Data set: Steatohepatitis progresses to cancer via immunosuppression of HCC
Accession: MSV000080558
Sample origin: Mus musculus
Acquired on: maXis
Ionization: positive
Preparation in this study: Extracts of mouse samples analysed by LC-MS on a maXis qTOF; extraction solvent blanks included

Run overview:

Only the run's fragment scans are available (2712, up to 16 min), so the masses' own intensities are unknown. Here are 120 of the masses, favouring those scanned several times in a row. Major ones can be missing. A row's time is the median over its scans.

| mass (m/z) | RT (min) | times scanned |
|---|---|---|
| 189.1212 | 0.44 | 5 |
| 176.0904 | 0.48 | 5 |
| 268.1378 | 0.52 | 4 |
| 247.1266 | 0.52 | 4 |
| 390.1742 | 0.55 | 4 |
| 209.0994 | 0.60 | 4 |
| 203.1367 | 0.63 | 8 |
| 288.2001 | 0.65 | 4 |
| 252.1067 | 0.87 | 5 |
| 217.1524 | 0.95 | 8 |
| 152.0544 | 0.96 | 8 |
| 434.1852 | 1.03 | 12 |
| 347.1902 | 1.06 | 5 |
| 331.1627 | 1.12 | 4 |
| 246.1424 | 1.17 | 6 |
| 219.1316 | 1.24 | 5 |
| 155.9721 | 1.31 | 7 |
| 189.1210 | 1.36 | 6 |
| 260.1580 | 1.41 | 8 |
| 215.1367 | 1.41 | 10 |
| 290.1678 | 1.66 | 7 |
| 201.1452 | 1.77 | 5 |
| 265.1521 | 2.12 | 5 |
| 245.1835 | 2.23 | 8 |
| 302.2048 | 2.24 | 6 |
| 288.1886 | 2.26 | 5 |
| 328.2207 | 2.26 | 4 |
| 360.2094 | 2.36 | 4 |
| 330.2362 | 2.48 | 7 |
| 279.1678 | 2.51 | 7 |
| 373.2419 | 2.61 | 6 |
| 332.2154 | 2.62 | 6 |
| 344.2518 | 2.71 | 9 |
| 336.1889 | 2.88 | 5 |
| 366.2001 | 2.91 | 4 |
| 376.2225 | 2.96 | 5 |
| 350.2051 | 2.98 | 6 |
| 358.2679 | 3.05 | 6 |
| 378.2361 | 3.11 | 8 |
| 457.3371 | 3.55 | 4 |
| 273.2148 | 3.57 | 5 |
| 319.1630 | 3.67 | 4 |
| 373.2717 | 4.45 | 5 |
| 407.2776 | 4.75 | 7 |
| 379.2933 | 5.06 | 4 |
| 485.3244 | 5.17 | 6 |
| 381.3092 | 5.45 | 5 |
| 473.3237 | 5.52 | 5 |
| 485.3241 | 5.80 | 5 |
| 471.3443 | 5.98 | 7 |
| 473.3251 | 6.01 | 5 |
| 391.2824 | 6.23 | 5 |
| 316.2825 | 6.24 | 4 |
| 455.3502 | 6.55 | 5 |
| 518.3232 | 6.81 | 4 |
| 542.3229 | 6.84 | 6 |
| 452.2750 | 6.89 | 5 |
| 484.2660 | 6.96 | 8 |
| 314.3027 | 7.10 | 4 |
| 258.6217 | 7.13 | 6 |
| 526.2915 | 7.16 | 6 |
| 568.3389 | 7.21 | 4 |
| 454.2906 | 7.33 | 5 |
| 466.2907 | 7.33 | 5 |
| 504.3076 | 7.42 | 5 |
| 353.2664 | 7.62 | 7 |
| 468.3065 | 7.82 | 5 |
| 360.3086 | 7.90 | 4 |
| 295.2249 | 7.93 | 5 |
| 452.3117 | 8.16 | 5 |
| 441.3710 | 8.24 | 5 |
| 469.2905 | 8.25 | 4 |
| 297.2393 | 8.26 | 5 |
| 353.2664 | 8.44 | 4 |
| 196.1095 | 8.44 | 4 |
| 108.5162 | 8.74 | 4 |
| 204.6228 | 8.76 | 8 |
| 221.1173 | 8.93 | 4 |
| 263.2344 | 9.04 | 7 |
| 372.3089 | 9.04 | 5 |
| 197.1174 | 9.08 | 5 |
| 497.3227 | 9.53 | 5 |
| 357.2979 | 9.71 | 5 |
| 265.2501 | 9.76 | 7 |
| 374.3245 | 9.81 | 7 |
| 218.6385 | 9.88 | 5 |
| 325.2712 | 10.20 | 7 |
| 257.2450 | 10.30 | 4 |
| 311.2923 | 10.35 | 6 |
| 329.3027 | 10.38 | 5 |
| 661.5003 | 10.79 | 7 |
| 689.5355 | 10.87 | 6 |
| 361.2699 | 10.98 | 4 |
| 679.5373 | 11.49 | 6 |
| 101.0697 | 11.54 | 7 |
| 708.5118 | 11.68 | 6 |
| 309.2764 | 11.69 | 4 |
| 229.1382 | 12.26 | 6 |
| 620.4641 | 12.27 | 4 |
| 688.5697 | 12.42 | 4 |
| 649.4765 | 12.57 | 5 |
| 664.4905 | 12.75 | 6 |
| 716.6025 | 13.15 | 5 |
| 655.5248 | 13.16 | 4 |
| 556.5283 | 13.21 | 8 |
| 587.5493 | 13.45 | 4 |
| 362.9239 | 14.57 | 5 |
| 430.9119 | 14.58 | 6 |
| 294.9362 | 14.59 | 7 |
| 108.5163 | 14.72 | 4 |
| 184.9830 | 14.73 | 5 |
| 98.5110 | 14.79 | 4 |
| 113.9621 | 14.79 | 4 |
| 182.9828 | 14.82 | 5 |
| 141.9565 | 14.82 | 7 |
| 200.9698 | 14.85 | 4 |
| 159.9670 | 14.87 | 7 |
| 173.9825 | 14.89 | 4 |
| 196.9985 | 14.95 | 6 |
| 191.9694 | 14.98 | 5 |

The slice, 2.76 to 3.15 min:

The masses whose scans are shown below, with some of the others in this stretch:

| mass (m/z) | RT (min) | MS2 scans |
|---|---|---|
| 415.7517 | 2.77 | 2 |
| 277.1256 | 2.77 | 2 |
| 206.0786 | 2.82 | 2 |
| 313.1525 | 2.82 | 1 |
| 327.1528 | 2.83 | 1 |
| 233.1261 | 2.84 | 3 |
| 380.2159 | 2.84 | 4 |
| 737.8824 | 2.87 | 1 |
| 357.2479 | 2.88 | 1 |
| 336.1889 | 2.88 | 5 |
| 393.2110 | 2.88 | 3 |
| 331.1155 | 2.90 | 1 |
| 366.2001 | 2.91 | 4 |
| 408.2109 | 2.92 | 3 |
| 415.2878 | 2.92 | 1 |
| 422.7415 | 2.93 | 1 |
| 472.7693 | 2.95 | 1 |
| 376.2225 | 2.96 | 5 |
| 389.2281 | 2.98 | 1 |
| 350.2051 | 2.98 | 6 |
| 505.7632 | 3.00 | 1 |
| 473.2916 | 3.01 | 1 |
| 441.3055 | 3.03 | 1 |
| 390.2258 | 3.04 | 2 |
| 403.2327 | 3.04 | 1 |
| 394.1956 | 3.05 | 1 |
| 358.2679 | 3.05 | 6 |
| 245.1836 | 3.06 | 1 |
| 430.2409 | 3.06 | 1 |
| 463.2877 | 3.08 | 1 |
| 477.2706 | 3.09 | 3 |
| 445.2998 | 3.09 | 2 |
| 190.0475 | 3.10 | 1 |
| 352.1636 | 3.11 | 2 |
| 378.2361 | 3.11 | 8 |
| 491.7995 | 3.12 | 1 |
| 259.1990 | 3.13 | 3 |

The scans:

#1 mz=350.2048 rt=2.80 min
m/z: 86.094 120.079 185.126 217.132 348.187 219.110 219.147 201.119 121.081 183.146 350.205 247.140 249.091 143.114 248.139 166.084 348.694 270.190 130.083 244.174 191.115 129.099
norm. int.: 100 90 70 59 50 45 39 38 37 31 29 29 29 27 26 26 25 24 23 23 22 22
Likely formula C18H27N3O4 ([M+H]+, ion C18H28N3O4+). A better scan would help confirm this. (p = 0.74).
Peak assignments:
m/z 86.094 C5H12N+
m/z 120.079 C8H10N+
m/z 129.099 C6H13N2O+
m/z 166.084 C9H12NO2+
m/z 183.146 C10H19N2O+
m/z 185.126 C9H17N2O2+
m/z 191.115 C11H15N2O+
m/z 217.132 C13H17N2O+
m/z 219.110 C12H15N2O2+
m/z 219.147 C13H19N2O+
m/z 247.140 C14H19N2O2+
m/z 350.205 C18H28N3O4+ (precursor)
Candidates for C18H27N3O4 [M+H]+, with the chance of each:
Ala-Leu-Phe, CC(C)CC(NC(=O)C(C)N)C(=O)NC(Cc1ccccc1)C(=O)O (6%)
Leu-Ala-Phe, CC(C)CC(N)C(=O)NC(C)C(=O)NC(Cc1ccccc1)C(=O)O (6%)
Ala-Ile-Phe, CCC(C)C(NC(=O)C(C)N)C(=O)NC(Cc1ccccc1)C(=O)O (6%)
other (82%)

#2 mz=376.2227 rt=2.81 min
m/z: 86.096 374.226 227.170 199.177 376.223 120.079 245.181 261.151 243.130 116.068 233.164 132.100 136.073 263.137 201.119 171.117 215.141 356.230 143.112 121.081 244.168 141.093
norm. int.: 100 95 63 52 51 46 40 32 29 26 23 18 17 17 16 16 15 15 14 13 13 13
Tentatively Leu-Phe-Pro, CC(C)CC(N)C(=O)NC(Cc1ccccc1)C(=O)N1CCCC1C(=O)O or a related isomer (C20H29N3O4, [M+H]+). A better scan would help confirm this. (p = 0.51).
Peak assignments:
m/z 86.096 C5H12N+
m/z 116.068 C5H10NO2+
m/z 120.079 C8H10N+
m/z 132.100 C6H14NO2+
m/z 136.073 C8H10NO+
m/z 171.117 C13H15+
m/z 199.177 C11H23N2O+
m/z 215.141 C15H19O+
m/z 233.164 C14H21N2O+
m/z 243.130 C11H19N2O4+
m/z 244.168 C16H22NO+
m/z 263.137 C14H19N2O3+
m/z 376.223 C20H30N3O4+ (precursor)

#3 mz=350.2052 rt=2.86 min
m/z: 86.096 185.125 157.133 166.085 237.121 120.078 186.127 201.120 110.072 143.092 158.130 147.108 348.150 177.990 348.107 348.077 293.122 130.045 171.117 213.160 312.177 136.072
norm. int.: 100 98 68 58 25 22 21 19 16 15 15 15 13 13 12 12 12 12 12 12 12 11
Best ion formula, uncertain: C18H28N3O4+. (p = 0.57).
Peak assignments:
m/z 86.096 C5H12N+
m/z 157.133 C8H17N2O+
m/z 166.085 C9H12NO2+
m/z 171.117 C13H15+
m/z 185.125 C9H17N2O2+
m/z 201.120 C9H17N2O3+
m/z 237.121 C12H17N2O3+
Candidates for C18H27N3O4 [M+H]+, with the chance of each:
Leu-Ala-Phe, CC(C)CC(N)C(=O)NC(C)C(=O)NC(Cc1ccccc1)C(=O)O (14%)
Ile-Ala-Phe, CCC(C)C(N)C(=O)NC(C)C(=O)NC(Cc1ccccc1)C(=O)O (11%)
Ala-Leu-Phe, CC(C)CC(NC(=O)C(C)N)C(=O)NC(Cc1ccccc1)C(=O)O (11%)
Ala-Ile-Phe, CCC(C)C(NC(=O)C(C)N)C(=O)NC(Cc1ccccc1)C(=O)O (8%)
other (56%)

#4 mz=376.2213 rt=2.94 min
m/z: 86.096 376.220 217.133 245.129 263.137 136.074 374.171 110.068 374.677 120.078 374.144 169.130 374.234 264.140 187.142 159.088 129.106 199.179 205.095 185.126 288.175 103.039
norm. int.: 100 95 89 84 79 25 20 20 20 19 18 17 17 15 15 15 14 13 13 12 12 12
Likely formula C20H29N3O4 ([M+H]+, ion C20H30N3O4+). A better scan would help confirm this. (p = 0.74).
Peak assignments:
m/z 86.096 C5H12N+
m/z 103.039 C4H7O3+
m/z 136.074 C8H10NO+
m/z 185.126 C9H17N2O2+
m/z 187.142 C9H19N2O2+
m/z 199.179 C11H23N2O+
m/z 205.095 C11H13N2O2+
m/z 217.133 C13H17N2O+
m/z 245.129 C19H17+
m/z 263.137 C14H19N2O3+
m/z 376.220 C20H30N3O4+ (precursor)
Candidates for C20H29N3O4 [M+H]+, with the chance of each:
Ile-Phe-Pro, CCC(C)C(N)C(=O)NC(Cc1ccccc1)C(=O)N1CCCC1C(=O)O (15%)
Leu-Phe-Pro, CC(C)CC(N)C(=O)NC(Cc1ccccc1)C(=O)N1CCCC1C(=O)O (13%)
Phe-Ile-Pro, CCC(C)C(NC(=O)C(N)Cc1ccccc1)C(=O)N1CCCC1C(=O)O (6%)
Phe-Leu-Pro, CC(C)CC(NC(=O)C(N)Cc1ccccc1)C(=O)N1CCCC1C(=O)O (6%)
other (60%)

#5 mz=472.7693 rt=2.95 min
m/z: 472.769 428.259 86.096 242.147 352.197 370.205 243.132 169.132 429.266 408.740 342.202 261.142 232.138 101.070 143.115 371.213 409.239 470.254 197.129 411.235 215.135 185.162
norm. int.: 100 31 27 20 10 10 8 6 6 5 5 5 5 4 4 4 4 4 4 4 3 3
Small ions: 101.070 C4H9N2O+, 86.096 C5H12N+. Often a marker: 86.096 (leucine or isoleucine immonium); isomers are possible.

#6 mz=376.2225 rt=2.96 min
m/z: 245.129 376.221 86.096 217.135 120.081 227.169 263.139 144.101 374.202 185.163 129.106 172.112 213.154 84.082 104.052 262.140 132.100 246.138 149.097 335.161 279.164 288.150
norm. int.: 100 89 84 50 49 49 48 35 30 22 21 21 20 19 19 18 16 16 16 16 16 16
Likely formula C20H29N3O4 ([M+H]+, ion C20H30N3O4+). A better scan would help confirm this. (p = 0.77).
Peak assignments:
m/z 86.096 C5H12N+
m/z 120.081 C8H10N+
m/z 132.100 C6H14NO2+
m/z 144.101 C7H14NO2+
m/z 172.112 C12H14N+
m/z 185.163 C10H21N2O+
m/z 245.129 C19H17+
m/z 262.140 C15H20NO3+
m/z 288.150 C19H18N3+
m/z 376.221 C20H30N3O4+ (precursor)
Candidates for C20H29N3O4 [M+H]+, with the chance of each:
Phe-Pro-Ile, CCC(C)C(NC(=O)C1CCCN1C(=O)C(N)Cc1ccccc1)C(=O)O (16%)
Pro-Phe-Ile, CCC(C)C(NC(=O)C(Cc1ccccc1)NC(=O)C1CCCN1)C(=O)O (4%)
other (80%)

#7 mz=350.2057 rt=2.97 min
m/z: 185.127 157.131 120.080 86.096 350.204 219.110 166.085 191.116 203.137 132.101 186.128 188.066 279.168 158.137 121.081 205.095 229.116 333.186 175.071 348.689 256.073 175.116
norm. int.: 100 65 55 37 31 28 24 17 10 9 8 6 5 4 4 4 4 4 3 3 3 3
Tentatively Ala-Leu-Phe, CC(C)CC(NC(=O)C(C)N)C(=O)NC(Cc1ccccc1)C(=O)O or a related isomer (C18H27N3O4, [M+H]+). (p = 0.53). Class: Polypeptides.
Peak assignments:
m/z 86.096 C5H12N+
m/z 120.080 C8H10N+
m/z 132.101 C6H14NO2+
m/z 157.131 C8H17N2O+
m/z 166.085 C9H12NO2+
m/z 185.127 C9H17N2O2+
m/z 188.066 C6H10N3O4+
m/z 191.116 C11H15N2O+
m/z 203.137 C9H19N2O3+
m/z 219.110 C12H15N2O2+
m/z 279.168 C15H23N2O3+ (C3H5NO lost)
m/z 350.204 C18H28N3O4+ (precursor)
Candidates for C18H27N3O4 [M+H]+, with the chance of each:
Ala-Leu-Phe, CC(C)CC(NC(=O)C(C)N)C(=O)NC(Cc1ccccc1)C(=O)O (40%)
Ala-Ile-Phe, CCC(C)C(NC(=O)C(C)N)C(=O)NC(Cc1ccccc1)C(=O)O (4%)
Ala-Phe-Leu, CC(C)CC(NC(=O)C(Cc1ccccc1)NC(=O)C(C)N)C(=O)O (3%)
other (53%)

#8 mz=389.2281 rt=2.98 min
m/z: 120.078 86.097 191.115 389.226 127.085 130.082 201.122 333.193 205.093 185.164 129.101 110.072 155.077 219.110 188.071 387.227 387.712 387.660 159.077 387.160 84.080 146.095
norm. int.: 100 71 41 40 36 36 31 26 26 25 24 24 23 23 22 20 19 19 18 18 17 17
Small ions: 146.095 C10H12N+, 86.097 C5H12N+, 84.080 C5H10N+. Often a marker: 86.097 (leucine or isoleucine immonium), 84.080 (lysine or pipecolate immonium); isomers are possible.

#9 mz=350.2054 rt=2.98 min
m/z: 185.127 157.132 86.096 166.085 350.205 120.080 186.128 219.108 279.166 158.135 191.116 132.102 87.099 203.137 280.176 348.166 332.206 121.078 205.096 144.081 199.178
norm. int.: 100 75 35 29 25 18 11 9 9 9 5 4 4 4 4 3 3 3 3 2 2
Likely formula C18H27N3O4 ([M+H]+, ion C18H28N3O4+). (p = 0.74).
Peak assignments:
m/z 86.096 C5H12N+
m/z 120.080 C8H10N+
m/z 132.102 C6H14NO2+
m/z 157.132 C8H17N2O+
m/z 166.085 C9H12NO2+
m/z 185.127 C9H17N2O2+
m/z 191.116 C11H15N2O+
m/z 203.137 C9H19N2O3+
m/z 279.166 C15H23N2O3+ (C3H5NO lost)
m/z 350.205 C18H28N3O4+ (precursor)

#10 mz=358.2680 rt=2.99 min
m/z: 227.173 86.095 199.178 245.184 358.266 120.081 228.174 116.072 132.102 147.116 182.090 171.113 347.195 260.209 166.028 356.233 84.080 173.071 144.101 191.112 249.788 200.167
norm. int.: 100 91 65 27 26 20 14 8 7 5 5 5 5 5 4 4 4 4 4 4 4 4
Likely formula C18H35N3O4 ([M+H]+, ion C18H36N3O4+). (p = 0.92).
Peak assignments:
m/z 84.080 C5H10N+
m/z 86.095 C5H12N+
m/z 132.102 C6H14NO2+
m/z 147.116 C11H15+
m/z 182.090 C8H12N3O2+
m/z 199.178 C11H23N2O+
m/z 227.173 C12H23N2O2+
m/z 245.184 C12H25N2O3+
m/z 260.209 C16H26N3+
m/z 358.266 C18H36N3O4+ (precursor)
Candidates for C18H35N3O4 [M+H]+, with the chance of each:
Leu-leu-leu, CC(C)CC(N)C(=O)NC(CC(C)C)C(=O)NC(CC(C)C)C(=O)O (15%)
Ile-Ile-Ile, CCC(C)C(N)C(=O)NC(C(=O)NC(C(=O)O)C(C)CC)C(C)CC (4%)
other (81%)

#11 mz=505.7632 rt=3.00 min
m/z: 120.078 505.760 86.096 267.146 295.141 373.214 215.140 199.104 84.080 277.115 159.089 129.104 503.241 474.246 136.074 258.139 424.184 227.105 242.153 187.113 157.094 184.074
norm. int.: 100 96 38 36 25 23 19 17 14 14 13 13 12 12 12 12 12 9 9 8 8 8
Small ions: 86.096 C5H12N+, 84.080 C5H10N+.

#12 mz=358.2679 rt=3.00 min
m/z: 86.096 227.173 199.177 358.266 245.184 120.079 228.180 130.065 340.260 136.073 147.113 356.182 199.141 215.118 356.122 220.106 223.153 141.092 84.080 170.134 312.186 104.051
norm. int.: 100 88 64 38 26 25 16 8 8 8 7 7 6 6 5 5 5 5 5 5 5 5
Likely formula C18H35N3O4 ([M+H]+, ion C18H36N3O4+). (p = 0.94).
Peak assignments:
m/z 84.080 C5H10N+
m/z 86.096 C5H12N+
m/z 120.079 C8H10N+
m/z 130.065 C9H8N+
m/z 136.073 C8H10NO+
m/z 147.113 C6H15N2O2+
m/z 199.141 C10H19N2O2+
m/z 199.177 C11H23N2O+
m/z 227.173 C12H23N2O2+
m/z 245.184 C12H25N2O3+
m/z 358.266 C18H36N3O4+ (precursor)
Candidates for C18H35N3O4 [M+H]+, with the chance of each:
Leu-leu-leu, CC(C)CC(N)C(=O)NC(CC(C)C)C(=O)NC(CC(C)C)C(=O)O (14%)
Ile-Ile-Ile, CCC(C)C(N)C(=O)NC(C(=O)NC(C(=O)O)C(C)CC)C(C)CC (4%)
Ile-Leu-Leu, CCC(C)C(N)C(=O)NC(CC(C)C)C(=O)NC(CC(C)C)C(=O)O (3%)
Leu-Ile-Leu, CCC(C)C(NC(=O)C(N)CC(C)C)C(=O)NC(CC(C)C)C(=O)O (3%)
other (76%)

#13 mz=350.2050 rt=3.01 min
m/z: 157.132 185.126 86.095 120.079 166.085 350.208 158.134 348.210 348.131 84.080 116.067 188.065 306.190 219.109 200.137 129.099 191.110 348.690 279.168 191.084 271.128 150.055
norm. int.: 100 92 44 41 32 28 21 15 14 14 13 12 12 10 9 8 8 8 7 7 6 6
Tentatively Ala-Leu-Phe, CC(C)CC(NC(=O)C(C)N)C(=O)NC(Cc1ccccc1)C(=O)O or a related isomer (C18H27N3O4, [M+H]+). (p = 0.52).
Peak assignments:
m/z 84.080 C5H10N+
m/z 86.095 C5H12N+
m/z 120.079 C8H10N+
m/z 150.055 C8H8NO2+
m/z 157.132 C8H17N2O+
m/z 166.085 C9H12NO2+
m/z 185.126 C9H17N2O2+
m/z 188.065 C6H10N3O4+
m/z 191.084 C15H11+
m/z 200.137 C9H18N3O2+
m/z 219.109 C12H15N2O2+
m/z 271.128 C17H19O3+
m/z 279.168 C15H23N2O3+ (C3H5NO lost)
m/z 350.208 C18H28N3O4+ (precursor)
Candidates for C18H27N3O4 [M+H]+, with the chance of each:
Ala-Leu-Phe, CC(C)CC(NC(=O)C(C)N)C(=O)NC(Cc1ccccc1)C(=O)O (40%)
Ala-Ile-Phe, CCC(C)C(NC(=O)C(C)N)C(=O)NC(Cc1ccccc1)C(=O)O (4%)
Ala-Phe-Leu, CC(C)CC(NC(=O)C(Cc1ccccc1)NC(=O)C(C)N)C(=O)O (3%)
other (53%)

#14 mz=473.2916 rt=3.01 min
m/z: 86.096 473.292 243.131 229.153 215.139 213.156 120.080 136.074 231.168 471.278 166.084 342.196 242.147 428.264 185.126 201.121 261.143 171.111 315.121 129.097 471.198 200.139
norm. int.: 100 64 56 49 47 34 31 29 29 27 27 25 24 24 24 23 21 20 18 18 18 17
Small ions: 86.096 C5H12N+. Often a marker: 86.096 (leucine or isoleucine immonium); isomers are possible.

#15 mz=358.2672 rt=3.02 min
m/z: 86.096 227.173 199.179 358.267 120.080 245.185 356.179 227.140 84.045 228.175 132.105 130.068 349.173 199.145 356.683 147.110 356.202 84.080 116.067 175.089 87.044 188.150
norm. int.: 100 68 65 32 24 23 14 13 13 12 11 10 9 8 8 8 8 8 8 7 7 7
Likely formula C18H35N3O4 ([M+H]+, ion C18H36N3O4+). (p = 0.94).
Peak assignments:
m/z 84.080 C5H10N+
m/z 86.096 C5H12N+
m/z 87.044 C4H7O2+
m/z 120.080 C8H10N+
m/z 147.110 C6H15N2O2+
m/z 199.145 C15H19+
m/z 199.179 C11H23N2O+
m/z 227.173 C12H23N2O2+
m/z 245.185 C12H25N2O3+
m/z 358.267 C18H36N3O4+ (precursor)
Candidates for C18H35N3O4 [M+H]+, with the chance of each:
Leu-leu-leu, CC(C)CC(N)C(=O)NC(CC(C)C)C(=O)NC(CC(C)C)C(=O)O (14%)
Ile-Ile-Ile, CCC(C)C(N)C(=O)NC(C(=O)NC(C(=O)O)C(C)CC)C(C)CC (4%)
Ile-Leu-Leu, CCC(C)C(N)C(=O)NC(CC(C)C)C(=O)NC(CC(C)C)C(=O)O (3%)
Leu-Ile-Leu, CCC(C)C(NC(=O)C(N)CC(C)C)C(=O)NC(CC(C)C)C(=O)O (3%)
other (76%)

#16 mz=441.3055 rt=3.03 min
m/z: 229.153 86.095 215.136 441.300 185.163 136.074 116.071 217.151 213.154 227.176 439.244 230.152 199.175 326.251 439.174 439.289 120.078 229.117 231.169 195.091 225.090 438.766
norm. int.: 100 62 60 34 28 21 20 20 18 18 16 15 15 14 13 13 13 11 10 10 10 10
Best ion formula, uncertain: C22H41N4O5+. A better scan would help confirm this. (p = 0.85).
Peak assignments:
m/z 86.095 C5H12N+
m/z 120.078 C8H10N+
m/z 136.074 C8H10NO+
m/z 185.163 C10H21N2O+
m/z 195.091 C13H11N2+
m/z 215.136 C10H19N2O3+
m/z 217.151 C10H21N2O3+
m/z 225.090 C15H13O2+
m/z 227.176 C17H23+
m/z 229.117 C10H17N2O4+
m/z 229.153 C11H21N2O3+
m/z 230.152 C15H20NO+
m/z 231.169 C11H23N2O3+
m/z 441.300 C22H41N4O5+ (precursor)

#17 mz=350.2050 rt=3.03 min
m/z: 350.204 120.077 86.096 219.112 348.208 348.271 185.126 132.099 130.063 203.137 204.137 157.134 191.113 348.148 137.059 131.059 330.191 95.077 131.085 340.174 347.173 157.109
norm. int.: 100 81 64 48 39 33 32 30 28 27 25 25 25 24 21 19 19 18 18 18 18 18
Tentatively Ala-Leu-Phe, CC(C)CC(NC(=O)C(C)N)C(=O)NC(Cc1ccccc1)C(=O)O or a related isomer (C18H27N3O4, [M+H]+). (p = 0.52). Class: Polypeptides. A better scan would help confirm this.
Peak assignments:
m/z 86.096 C5H12N+
m/z 130.063 C9H8N+
m/z 131.059 C8H7N2+
m/z 131.085 C10H11+
m/z 137.059 C8H9O2+
m/z 185.126 C9H17N2O2+
m/z 203.137 C9H19N2O3+
m/z 204.137 C13H18NO+
m/z 219.112 C12H15N2O2+
m/z 350.204 C18H28N3O4+ (precursor)
Candidates for C18H27N3O4 [M+H]+, with the chance of each:
Ala-Leu-Phe, CC(C)CC(NC(=O)C(C)N)C(=O)NC(Cc1ccccc1)C(=O)O (36%)
Ala-Ile-Phe, CCC(C)C(NC(=O)C(C)N)C(=O)NC(Cc1ccccc1)C(=O)O (4%)
Ala-Phe-Leu, CC(C)CC(NC(=O)C(Cc1ccccc1)NC(=O)C(C)N)C(=O)O (3%)
other (57%)

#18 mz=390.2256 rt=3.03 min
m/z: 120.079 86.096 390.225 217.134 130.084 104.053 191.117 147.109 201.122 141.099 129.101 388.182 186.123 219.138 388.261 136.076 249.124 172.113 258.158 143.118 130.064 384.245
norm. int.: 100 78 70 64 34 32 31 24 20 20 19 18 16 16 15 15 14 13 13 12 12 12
Best ion formula, uncertain: C22H32NO5+. Another ion of the same compound would help confirm this.

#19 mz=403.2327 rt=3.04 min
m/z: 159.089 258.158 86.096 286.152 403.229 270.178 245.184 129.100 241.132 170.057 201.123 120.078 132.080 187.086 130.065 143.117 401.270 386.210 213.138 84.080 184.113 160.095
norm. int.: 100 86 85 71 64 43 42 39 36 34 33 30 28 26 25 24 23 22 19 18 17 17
Best ion formula, uncertain: C21H31N4O4+. (p = 0.57).
Peak assignments:
m/z 84.080 C5H10N+
m/z 86.096 C5H12N+
m/z 129.100 C6H13N2O+
m/z 130.065 C9H8N+
m/z 132.080 C9H10N+
m/z 143.117 C7H15N2O+
m/z 159.089 C10H11N2+
m/z 187.086 C11H11N2O+
m/z 201.123 C9H17N2O3+
m/z 213.138 C14H17N2+
m/z 241.132 C15H17N2O+
m/z 245.184 C12H25N2O3+
m/z 258.158 C15H20N3O+
m/z 270.178 C13H24N3O3+
m/z 286.152 C16H20N3O2+
m/z 403.229 C21H31N4O4+ (precursor)
Candidates for C21H30N4O4 [M+H]+, with the chance of each:
CC(C)C(NC(=O)C(NC(=O)C(N)Cc1c[nH]c2ccccc12)C(C)C)C(=O)O (14%)
CC(C)C(N)C(=O)NC(Cc1c[nH]c2ccccc12)C(=O)NC(C(=O)O)C(C)C (10%)
other (76%)

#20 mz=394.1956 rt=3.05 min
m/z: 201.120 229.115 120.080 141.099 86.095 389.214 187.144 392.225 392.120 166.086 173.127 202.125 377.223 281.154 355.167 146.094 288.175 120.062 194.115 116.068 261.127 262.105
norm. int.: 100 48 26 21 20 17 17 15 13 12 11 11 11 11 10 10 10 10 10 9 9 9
Best ion formula, uncertain: C19H28N3O6+. A better scan would help confirm this. (p = 0.72).
Peak assignments:
m/z 86.095 C5H12N+
m/z 116.068 C5H10NO2+
m/z 120.080 C8H10N+
m/z 141.099 C7H13N2O+
m/z 146.094 C10H12N+
m/z 166.086 C9H12NO2+
m/z 173.127 C8H17N2O2+
m/z 187.144 C9H19N2O2+
m/z 194.115 C11H16NO2+
m/z 201.120 C9H17N2O3+
m/z 229.115 C10H17N2O4+
m/z 262.105 C14H16NO4+
Candidates for C19H27N3O6 [M+H]+, with the chance of each:
Leu-Asp-Phe, CC(C)CC(N)C(=O)NC(CC(=O)O)C(=O)NC(Cc1ccccc1)C(=O)O (9%)
Asp-Leu-Phe, CC(C)CC(NC(=O)C(N)CC(=O)O)C(=O)NC(Cc1ccccc1)C(=O)O (8%)
Phe-Asp-Leu, CC(C)CC(NC(=O)C(CC(=O)O)NC(=O)C(N)Cc1ccccc1)C(=O)O (4%)
Asp-Phe-Leu, CC(C)CC(NC(=O)C(Cc1ccccc1)NC(=O)C(N)CC(=O)O)C(=O)O (3%)
other (76%)

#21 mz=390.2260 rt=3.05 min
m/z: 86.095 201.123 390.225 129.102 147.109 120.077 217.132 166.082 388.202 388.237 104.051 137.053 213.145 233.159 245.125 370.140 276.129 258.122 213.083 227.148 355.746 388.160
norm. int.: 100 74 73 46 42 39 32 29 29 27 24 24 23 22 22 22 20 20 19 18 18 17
Small ions: 129.102 C6H13N2O+, 86.095 C5H12N+. Often a marker: 86.095 (leucine or isoleucine immonium); isomers are possible.

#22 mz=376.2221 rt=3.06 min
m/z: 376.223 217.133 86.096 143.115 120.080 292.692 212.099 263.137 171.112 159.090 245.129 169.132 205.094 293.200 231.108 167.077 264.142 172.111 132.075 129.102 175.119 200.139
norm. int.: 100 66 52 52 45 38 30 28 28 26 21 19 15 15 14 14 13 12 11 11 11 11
Likely formula C20H29N3O4 ([M+H]+, ion C20H30N3O4+). A better scan would help confirm this. (p = 0.74).
Peak assignments:
m/z 86.096 C5H12N+
m/z 120.080 C8H10N+
m/z 129.102 C6H13N2O+
m/z 132.075 C4H10N3O2+
m/z 143.115 C7H15N2O+
m/z 159.090 C10H11N2+
m/z 169.132 C9H17N2O+
m/z 171.112 C8H15N2O2+
m/z 172.111 C12H14N+
m/z 205.094 C11H13N2O2+
m/z 212.099 C9H14N3O3+
m/z 217.133 C13H17N2O+
m/z 231.108 C13H15N2O2+
m/z 245.129 C19H17+
m/z 263.137 C14H19N2O3+
m/z 376.223 C20H30N3O4+ (precursor)
Candidates for C20H29N3O4 [M+H]+, with the chance of each:
Leu-Phe-Pro, CC(C)CC(N)C(=O)NC(Cc1ccccc1)C(=O)N1CCCC1C(=O)O (15%)
Leu-Pro-Phe, CC(C)CC(N)C(=O)N1CCCC1C(=O)NC(Cc1ccccc1)C(=O)O (10%)
Ile-Phe-Pro, CCC(C)C(N)C(=O)NC(Cc1ccccc1)C(=O)N1CCCC1C(=O)O (8%)
CC(C)CC(N)C(=O)N1CCC(C(=O)NC(C(=O)O)c2ccccc2)CC1 (4%)
Ile-Pro-Phe, CCC(C)C(N)C(=O)N1CCCC1C(=O)NC(Cc1ccccc1)C(=O)O (3%)
other (60%)

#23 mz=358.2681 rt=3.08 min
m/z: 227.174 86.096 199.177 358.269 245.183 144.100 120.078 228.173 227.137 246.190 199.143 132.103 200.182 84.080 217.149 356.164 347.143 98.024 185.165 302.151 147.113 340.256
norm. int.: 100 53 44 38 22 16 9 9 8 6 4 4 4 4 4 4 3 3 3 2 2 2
Likely formula C18H35N3O4 ([M+H]+, ion C18H36N3O4+). (p = 0.97).
Peak assignments:
m/z 84.080 C5H10N+
m/z 86.096 C5H12N+
m/z 120.078 C8H10N+
m/z 144.100 C7H14NO2+
m/z 199.143 C10H19N2O2+
m/z 199.177 C11H23N2O+
m/z 227.137 C11H19N2O3+
m/z 227.174 C12H23N2O2+
m/z 228.173 C16H22N+
m/z 245.183 C12H25N2O3+
m/z 358.269 C18H36N3O4+ (precursor)
Candidates for C18H35N3O4 [M+H]+, with the chance of each:
Leu-leu-leu, CC(C)CC(N)C(=O)NC(CC(C)C)C(=O)NC(CC(C)C)C(=O)O (14%)
Ile-Ile-Ile, CCC(C)C(N)C(=O)NC(C(=O)NC(C(=O)O)C(C)CC)C(C)CC (4%)
Ile-Leu-Leu, CCC(C)C(N)C(=O)NC(CC(C)C)C(=O)NC(CC(C)C)C(=O)O (3%)
Leu-Ile-Leu, CCC(C)C(NC(=O)C(N)CC(C)C)C(=O)NC(CC(C)C)C(=O)O (3%)
other (76%)

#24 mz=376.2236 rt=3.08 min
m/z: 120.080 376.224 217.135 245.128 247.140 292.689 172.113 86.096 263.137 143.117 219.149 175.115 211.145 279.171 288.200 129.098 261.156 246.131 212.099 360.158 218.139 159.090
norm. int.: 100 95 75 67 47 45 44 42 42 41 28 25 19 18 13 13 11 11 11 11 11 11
Small ions: 120.080 C8H10N+, 86.096 C5H12N+. Often a marker: 120.080 (phenylalanine immonium), 86.096 (leucine or isoleucine immonium); isomers are possible. Formula candidates: C17H34N3O4S+, score 0.10.

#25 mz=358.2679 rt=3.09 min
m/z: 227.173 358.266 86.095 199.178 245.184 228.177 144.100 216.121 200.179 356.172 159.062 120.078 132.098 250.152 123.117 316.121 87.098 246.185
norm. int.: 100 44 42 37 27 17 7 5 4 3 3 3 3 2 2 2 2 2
Likely formula C18H35N3O4 ([M+H]+, ion C18H36N3O4+). (p = 0.99).
Peak assignments:
m/z 86.095 C5H12N+
m/z 144.100 C7H14NO2+
m/z 199.178 C11H23N2O+
m/z 216.121 C10H18NO4+
m/z 227.173 C12H23N2O2+
m/z 245.184 C12H25N2O3+
m/z 358.266 C18H36N3O4+ (precursor)
Candidates for C18H35N3O4 [M+H]+, with the chance of each:
Leu-leu-leu, CC(C)CC(N)C(=O)NC(CC(C)C)C(=O)NC(CC(C)C)C(=O)O (14%)
Ile-Ile-Ile, CCC(C)C(N)C(=O)NC(C(=O)NC(C(=O)O)C(C)CC)C(C)CC (4%)
Ile-Leu-Leu, CCC(C)C(N)C(=O)NC(CC(C)C)C(=O)NC(CC(C)C)C(=O)O (3%)
Leu-Ile-Leu, CCC(C)C(NC(=O)C(N)CC(C)C)C(=O)NC(CC(C)C)C(=O)O (3%)
other (76%)

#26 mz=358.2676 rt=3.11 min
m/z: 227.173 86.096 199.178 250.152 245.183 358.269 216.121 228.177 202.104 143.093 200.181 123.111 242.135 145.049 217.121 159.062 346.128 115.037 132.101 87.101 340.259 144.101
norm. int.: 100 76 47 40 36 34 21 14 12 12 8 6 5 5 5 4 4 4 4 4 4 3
Likely formula C18H35N3O4 ([M+H]+, ion C18H36N3O4+). (p = 0.95).
Peak assignments:
m/z 86.096 C5H12N+
m/z 145.049 C6H9O4+
m/z 199.178 C11H23N2O+
m/z 202.104 C9H16NO4+
m/z 216.121 C10H18NO4+
m/z 227.173 C12H23N2O2+
m/z 242.135 C12H20NO4+
m/z 245.183 C12H25N2O3+
m/z 358.269 C18H36N3O4+ (precursor)
Candidates for C18H35N3O4 [M+H]+, with the chance of each:
Leu-leu-leu, CC(C)CC(N)C(=O)NC(CC(C)C)C(=O)NC(CC(C)C)C(=O)O (14%)
Ile-Ile-Ile, CCC(C)C(N)C(=O)NC(C(=O)NC(C(=O)O)C(C)CC)C(C)CC (4%)
Ile-Leu-Leu, CCC(C)C(N)C(=O)NC(CC(C)C)C(=O)NC(CC(C)C)C(=O)O (3%)
Leu-Ile-Leu, CCC(C)C(NC(=O)C(N)CC(C)C)C(=O)NC(CC(C)C)C(=O)O (3%)
other (76%)

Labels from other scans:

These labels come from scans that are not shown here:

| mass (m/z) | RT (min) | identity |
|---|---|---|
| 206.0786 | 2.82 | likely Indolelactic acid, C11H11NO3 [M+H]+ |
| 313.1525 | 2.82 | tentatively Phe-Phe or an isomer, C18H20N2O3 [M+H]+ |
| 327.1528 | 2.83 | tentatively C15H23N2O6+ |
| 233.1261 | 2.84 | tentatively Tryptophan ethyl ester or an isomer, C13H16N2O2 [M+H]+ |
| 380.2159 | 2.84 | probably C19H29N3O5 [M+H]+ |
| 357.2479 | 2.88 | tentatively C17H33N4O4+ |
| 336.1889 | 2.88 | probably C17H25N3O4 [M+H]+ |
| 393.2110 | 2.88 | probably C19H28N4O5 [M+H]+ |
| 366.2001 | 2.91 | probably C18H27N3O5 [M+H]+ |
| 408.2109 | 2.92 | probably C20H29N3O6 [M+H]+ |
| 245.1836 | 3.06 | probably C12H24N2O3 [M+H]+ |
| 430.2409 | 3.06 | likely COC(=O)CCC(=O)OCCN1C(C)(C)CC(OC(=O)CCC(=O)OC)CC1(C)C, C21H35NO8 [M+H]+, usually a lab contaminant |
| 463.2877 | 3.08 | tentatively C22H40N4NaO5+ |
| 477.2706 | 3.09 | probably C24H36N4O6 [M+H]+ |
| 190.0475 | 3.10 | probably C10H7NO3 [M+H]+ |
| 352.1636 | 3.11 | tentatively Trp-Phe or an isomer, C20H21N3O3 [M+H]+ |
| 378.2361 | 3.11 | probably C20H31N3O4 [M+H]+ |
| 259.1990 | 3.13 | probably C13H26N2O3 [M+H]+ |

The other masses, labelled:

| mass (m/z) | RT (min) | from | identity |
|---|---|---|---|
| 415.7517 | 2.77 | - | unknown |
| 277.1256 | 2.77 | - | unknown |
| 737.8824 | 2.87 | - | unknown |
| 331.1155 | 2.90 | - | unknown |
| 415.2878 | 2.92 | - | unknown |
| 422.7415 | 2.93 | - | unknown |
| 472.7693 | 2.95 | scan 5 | unknown |
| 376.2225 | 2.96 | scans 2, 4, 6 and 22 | tentatively Leu-Phe-Pro or an isomer, C20H29N3O4 [M+H]+ |
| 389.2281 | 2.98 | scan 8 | unknown |
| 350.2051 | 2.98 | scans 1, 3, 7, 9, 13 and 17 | tentatively Ala-Leu-Phe or an isomer, C18H27N3O4 [M+H]+ |
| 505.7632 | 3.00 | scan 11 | unknown |
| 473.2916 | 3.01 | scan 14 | unknown |
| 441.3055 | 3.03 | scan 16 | tentatively C22H41N4O5+ |
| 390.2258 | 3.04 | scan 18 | tentatively C22H32NO5+ |
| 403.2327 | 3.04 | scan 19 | tentatively C21H31N4O4+ |
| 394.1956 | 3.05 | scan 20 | tentatively C19H28N3O6+ |
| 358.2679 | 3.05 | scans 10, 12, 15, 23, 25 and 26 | probably C18H35N3O4 [M+H]+ |
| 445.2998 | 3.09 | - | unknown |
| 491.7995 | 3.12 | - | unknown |